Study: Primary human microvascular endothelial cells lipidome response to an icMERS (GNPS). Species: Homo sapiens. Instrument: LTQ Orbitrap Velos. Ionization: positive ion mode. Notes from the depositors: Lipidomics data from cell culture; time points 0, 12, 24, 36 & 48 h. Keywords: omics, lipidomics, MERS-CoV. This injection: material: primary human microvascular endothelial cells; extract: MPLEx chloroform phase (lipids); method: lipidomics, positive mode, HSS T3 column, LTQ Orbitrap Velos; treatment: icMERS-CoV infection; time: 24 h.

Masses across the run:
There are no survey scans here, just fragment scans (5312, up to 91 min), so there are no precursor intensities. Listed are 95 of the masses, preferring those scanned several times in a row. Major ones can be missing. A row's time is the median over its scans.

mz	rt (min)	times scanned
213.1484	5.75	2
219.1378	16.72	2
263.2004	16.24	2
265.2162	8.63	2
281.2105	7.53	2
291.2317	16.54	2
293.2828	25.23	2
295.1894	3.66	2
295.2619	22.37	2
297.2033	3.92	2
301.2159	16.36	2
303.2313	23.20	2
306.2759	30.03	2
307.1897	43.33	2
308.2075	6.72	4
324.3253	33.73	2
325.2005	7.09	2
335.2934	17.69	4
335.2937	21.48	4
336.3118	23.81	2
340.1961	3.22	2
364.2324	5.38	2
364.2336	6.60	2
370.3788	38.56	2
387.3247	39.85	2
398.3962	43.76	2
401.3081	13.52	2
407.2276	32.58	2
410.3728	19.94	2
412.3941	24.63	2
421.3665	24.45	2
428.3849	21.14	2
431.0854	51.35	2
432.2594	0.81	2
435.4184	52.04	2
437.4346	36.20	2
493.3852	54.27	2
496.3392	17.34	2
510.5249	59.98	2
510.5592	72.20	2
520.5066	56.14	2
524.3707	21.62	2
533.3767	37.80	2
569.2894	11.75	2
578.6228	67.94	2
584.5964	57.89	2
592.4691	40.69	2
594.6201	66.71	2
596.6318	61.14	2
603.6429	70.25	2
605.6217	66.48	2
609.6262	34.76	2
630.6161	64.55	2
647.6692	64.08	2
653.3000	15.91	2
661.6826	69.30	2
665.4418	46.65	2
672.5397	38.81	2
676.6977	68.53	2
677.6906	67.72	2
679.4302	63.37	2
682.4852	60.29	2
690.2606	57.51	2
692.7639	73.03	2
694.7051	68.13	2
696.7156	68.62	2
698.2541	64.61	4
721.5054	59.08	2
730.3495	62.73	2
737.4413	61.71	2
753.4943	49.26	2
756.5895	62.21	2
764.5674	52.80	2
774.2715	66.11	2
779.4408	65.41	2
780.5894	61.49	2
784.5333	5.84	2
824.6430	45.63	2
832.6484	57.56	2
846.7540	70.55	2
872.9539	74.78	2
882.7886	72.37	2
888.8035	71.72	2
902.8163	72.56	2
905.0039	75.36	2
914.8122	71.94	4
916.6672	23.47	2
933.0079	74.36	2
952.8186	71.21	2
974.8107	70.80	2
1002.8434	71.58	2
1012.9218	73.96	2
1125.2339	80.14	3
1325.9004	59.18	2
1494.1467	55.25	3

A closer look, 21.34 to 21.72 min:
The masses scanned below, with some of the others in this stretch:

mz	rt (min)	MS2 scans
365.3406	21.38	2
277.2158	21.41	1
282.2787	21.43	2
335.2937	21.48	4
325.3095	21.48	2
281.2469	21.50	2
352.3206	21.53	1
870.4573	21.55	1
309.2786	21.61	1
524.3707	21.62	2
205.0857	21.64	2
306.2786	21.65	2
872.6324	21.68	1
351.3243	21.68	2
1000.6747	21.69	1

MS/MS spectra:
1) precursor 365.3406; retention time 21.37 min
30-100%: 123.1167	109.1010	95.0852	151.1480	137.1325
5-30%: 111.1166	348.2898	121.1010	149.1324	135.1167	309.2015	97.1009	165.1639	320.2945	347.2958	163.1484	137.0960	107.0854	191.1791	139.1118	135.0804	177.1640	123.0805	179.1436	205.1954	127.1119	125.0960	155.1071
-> Likely formula C24H44O2 ([M+H]+, ion C24H45O2+). Estimated probability 0.78.
Fragment ions:
  205.1954 C15H25+
  191.1791 C14H23+
  179.1436 C12H19O+
  177.1640 C13H21+
  165.1639 C12H21+
  163.1484 C12H19+
  155.1071 C9H15O2+
  151.1480 C11H19+
  149.1324 C11H17+
  139.1118 C9H15O+
  137.1325 C10H17+
  137.0960 C9H13O+
  135.1167 C10H15+
  135.0804 C9H11O+
  127.1119 C8H15O+
  125.0960 C8H13O+
  123.1167 C9H15+
  123.0805 C8H11O+
  121.1010 C9H13+
  111.1166 C8H15+
  109.1010 C8H13+
  107.0854 C8H11+
  97.1009 C7H13+
  95.0852 C7H11+

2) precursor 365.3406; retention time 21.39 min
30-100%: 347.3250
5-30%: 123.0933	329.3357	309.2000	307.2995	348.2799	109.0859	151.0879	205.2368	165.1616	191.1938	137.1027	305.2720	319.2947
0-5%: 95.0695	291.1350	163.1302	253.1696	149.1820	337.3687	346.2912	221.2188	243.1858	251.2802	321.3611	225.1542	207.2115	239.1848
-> Composition C24H45O2+; not identified further. This scan alone may not settle the call.

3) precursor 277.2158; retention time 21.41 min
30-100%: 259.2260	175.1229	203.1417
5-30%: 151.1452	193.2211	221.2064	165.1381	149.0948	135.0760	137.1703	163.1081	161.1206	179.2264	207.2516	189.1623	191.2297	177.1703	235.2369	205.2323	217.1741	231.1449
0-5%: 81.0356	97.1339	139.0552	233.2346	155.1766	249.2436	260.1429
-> Composition C18H29O2+; not identified further. This scan alone may not settle the call. Some main peaks are unassigned, so the spectrum may be mixed.

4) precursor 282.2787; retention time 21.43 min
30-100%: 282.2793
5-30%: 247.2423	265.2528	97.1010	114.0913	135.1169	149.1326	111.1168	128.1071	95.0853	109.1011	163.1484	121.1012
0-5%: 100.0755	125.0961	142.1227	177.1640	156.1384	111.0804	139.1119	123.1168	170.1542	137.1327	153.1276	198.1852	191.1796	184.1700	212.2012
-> A weak lead: FA 18:1 amide, C18H35NO, [M+H]+. Estimated probability 0.53.
Fragment ions:
  282.2793 C18H36NO+ (precursor)
  265.2528 C18H33O+
  247.2423 C18H31+
  212.2012 C13H26NO+
  198.1852 C12H24NO+
  184.1700 C11H22NO+
  170.1542 C10H20NO+
  156.1384 C9H18NO+
  153.1276 C10H17O+
  149.1326 C11H17+
  142.1227 C8H16NO+
  139.1119 C9H15O+
  137.1327 C10H17+
  135.1169 C10H15+
  128.1071 C7H14NO+
  125.0961 C8H13O+
  123.1168 C9H15+
  121.1012 C9H13+
  114.0913 C6H12NO+
  111.1168 C8H15+
  111.0804 C7H11O+
  109.1011 C8H13+
  100.0755 C5H10NO+
  97.1010 C7H13+
  95.0853 C7H11+

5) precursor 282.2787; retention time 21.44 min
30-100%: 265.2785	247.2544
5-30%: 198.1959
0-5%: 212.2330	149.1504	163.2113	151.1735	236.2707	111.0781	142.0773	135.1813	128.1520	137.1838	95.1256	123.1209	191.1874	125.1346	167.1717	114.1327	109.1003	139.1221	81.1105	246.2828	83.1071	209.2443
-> Ion formula probably C18H36NO+.

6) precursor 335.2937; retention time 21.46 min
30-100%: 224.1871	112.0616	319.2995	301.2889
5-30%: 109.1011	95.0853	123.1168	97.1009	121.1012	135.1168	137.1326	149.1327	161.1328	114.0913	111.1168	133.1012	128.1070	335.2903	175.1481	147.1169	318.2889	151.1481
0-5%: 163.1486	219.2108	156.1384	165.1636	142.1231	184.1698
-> Ion formula probably C22H39O2+. Another ion of the same compound would help confirm this. Some main peaks are unassigned, so the spectrum may be mixed.

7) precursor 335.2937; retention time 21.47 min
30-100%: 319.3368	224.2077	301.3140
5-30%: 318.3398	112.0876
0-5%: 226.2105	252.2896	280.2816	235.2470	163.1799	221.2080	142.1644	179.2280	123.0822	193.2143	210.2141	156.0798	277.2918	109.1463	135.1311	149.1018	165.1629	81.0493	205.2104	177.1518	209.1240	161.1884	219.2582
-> Composition C22H39O2+; not identified further. This scan alone may not settle the call. Some main peaks are unassigned, so the spectrum may be mixed.

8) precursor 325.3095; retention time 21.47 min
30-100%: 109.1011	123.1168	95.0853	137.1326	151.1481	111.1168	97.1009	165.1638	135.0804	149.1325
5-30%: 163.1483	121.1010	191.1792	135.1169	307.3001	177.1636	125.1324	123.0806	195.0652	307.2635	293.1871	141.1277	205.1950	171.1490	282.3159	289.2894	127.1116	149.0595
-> Likely formula C21H40O2 ([M+H]+, ion C21H41O2+). Estimated probability 0.89.
Fragment ions:
  307.3001 C21H39O+
  289.2894 C21H37+
  177.1636 C13H21+
  165.1638 C12H21+
  163.1483 C12H19+
  151.1481 C11H19+
  149.1325 C11H17+
  141.1277 C9H17O+
  137.1326 C10H17+
  135.1169 C10H15+
  127.1116 C8H15O+
  125.1324 C9H17+
  123.1168 C9H15+
  123.0806 C8H11O+
  121.1010 C9H13+
  111.1168 C8H15+
  109.1011 C8H13+
  97.1009 C7H13+
  95.0853 C7H11+

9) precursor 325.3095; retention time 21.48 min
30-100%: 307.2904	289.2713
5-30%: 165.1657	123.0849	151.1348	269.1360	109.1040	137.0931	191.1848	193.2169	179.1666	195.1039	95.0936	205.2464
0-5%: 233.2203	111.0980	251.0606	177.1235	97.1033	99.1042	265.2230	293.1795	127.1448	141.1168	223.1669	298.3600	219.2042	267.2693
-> Composition C21H41O2+; not identified further. This scan alone may not settle the call. Some main peaks are unassigned, so the spectrum may be mixed.

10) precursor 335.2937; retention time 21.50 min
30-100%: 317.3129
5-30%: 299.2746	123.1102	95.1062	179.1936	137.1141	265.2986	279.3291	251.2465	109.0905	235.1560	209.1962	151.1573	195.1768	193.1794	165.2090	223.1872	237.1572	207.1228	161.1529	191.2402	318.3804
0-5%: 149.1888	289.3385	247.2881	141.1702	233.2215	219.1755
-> Composition C22H39O2+; not identified further. This scan alone may not settle the call. Some main peaks are unassigned, so the spectrum may be mixed.

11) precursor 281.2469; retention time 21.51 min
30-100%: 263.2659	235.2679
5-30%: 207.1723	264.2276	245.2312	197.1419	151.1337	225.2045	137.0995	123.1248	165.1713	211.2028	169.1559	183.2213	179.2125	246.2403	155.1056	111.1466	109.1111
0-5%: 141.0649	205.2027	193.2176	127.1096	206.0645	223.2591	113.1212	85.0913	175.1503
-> Composition C18H33O2+; not identified further. This scan alone may not settle the call. Some main peaks are unassigned, so the spectrum may be mixed.

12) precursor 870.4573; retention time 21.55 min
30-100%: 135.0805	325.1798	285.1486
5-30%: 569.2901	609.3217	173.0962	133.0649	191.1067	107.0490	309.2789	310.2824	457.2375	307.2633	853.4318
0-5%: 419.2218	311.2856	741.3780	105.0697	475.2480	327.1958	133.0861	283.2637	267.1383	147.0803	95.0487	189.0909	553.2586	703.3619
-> Likely formula C54H60O9 ([M+NH4]+, ion C54H64NO9+). Estimated probability 0.82. Class: Benzene and substituted derivatives.
Fragment ions:
  853.4318 C54H61O9+
  609.3217 C39H45O6+
  569.2901 C36H41O6+
  457.2375 C30H33O4+
  419.2218 C27H31O4+
  325.1798 C21H25O3+
  309.2789 C20H37O2+
  307.2633 C20H35O2+
  285.1486 C18H21O3+
  191.1067 C12H15O2+
  173.0962 C12H13O+
  135.0805 C9H11O+
  133.0649 C9H9O+
  107.0490 C7H7O+
Candidates for C54H60O9 [M+NH4]+, with the chance of each:
  CC1(C)c2ccc(cc2)OCC(O)COc2ccc(cc2)C(C)(C)c2ccc(cc2)OCC(O)COc2ccc(cc2)C(C)(C)c2ccc(cc2)OCC(O)COc2ccc1cc2 (0.16)
  CC(C)(c1ccc(O)cc1)c1ccc(OCC(O)COc2ccc(C(C)(C)c3ccc(OCC(O)COc4ccc(C(C)(C)c5ccc(OCC6CO6)cc5)cc4)cc3)cc2)cc1 (in silico) (0.06)
  C=C(C)c1ccccc1OCC(O)COc1ccc(C(C)(C)c2ccc(OCC(O)COc3ccc(C(C)(C)c4ccc(OCC(O)COc5ccccc5)cc4)cc3)cc2)cc1 (in silico) (0.03)
  not listed (0.75)

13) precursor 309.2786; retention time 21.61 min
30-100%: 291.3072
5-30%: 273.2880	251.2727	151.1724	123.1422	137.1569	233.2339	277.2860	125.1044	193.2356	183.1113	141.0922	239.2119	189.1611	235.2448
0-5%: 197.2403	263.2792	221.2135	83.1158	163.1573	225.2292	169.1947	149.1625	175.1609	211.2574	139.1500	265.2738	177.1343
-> Ion formula probably C20H37O2+. Some main peaks are unassigned, so the spectrum may be mixed.

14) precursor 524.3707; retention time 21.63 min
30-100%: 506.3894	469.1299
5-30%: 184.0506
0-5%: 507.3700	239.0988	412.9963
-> Ion formula probably C26H55NO7P+. This scan alone may not settle the call. Some main peaks are unassigned, so the spectrum may be mixed.

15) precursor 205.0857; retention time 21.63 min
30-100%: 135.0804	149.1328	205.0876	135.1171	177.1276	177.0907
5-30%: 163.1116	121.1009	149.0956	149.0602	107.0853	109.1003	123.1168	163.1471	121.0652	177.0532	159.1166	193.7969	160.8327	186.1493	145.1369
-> Ion formula probably C12H13O3+. Estimated probability 0.71.
Fragment ions:
  205.0876 C12H13O3+ (precursor)
  177.0907 C11H13O2+
  149.0956 C10H13O+
  149.0602 C9H9O2+
  135.0804 C9H11O+
  121.1009 C9H13+
  121.0652 C8H9O+
  107.0853 C8H11+

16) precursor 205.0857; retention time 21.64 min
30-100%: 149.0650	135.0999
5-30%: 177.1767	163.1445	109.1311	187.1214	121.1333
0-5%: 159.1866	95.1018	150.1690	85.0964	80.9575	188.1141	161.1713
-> Ion formula probably C12H13O3+. This scan alone may not settle the call. Some main peaks are unassigned, so the spectrum may be mixed.

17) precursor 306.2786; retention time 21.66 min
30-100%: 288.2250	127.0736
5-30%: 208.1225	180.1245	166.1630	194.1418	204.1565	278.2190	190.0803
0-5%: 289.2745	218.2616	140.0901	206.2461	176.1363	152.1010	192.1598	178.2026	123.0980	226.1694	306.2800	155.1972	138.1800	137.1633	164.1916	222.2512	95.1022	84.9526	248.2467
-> Ion formula probably C20H36NO+. Some main peaks are unassigned, so the spectrum may be mixed.

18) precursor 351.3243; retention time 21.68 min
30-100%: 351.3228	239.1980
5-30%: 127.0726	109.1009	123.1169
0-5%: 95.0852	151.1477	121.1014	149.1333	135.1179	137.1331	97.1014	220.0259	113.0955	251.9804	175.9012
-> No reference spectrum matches. No formula scored well. Low-mass fragments fit 151.1477 C11H19+, 123.1169 C9H15+, 121.1014 C9H13+, 109.1009 C8H13+, 95.0852 C7H11+.

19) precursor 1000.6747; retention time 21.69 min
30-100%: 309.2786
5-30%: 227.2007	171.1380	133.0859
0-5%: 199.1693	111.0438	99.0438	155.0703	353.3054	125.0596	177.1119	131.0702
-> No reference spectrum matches. No formula scored well. Low-mass fragments fit 171.1380 C10H19O2+, 133.0859 C6H13O3+.

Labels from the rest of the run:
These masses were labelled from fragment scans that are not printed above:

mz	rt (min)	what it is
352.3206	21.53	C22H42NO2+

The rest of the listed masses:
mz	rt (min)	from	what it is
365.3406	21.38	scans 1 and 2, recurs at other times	probably C24H44O2 [M+H]+ (perhaps background, or a peak's tail)
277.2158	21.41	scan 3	probably C18H29O2+ (the spectrum may be mixed)
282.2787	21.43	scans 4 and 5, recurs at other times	tentatively FA 18:1 amide, C18H35NO [M+H]+, usually a lab contaminant (perhaps background, or a peak's tail)
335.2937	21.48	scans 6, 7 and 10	tentatively C22H39O2+ (the spectrum may be mixed)
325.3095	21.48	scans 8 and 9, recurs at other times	probably C21H40O2 [M+H]+ (perhaps background, or a peak's tail)
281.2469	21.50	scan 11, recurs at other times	probably C18H33O2+ (the spectrum may be mixed) (perhaps background, or a peak's tail)
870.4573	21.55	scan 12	probably C54H60O9 [M+NH4]+
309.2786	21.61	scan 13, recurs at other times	tentatively C20H37O2+ (the spectrum may be mixed) (perhaps background, or a peak's tail)
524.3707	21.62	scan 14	tentatively C26H55NO7P+ (the spectrum may be mixed)
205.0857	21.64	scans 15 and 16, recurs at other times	tentatively C12H13O3+ (perhaps background, or a peak's tail)
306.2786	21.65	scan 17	tentatively C20H36NO+ (the spectrum may be mixed)
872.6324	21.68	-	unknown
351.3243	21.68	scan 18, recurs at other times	unknown (perhaps background, or a peak's tail)
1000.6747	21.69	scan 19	unknown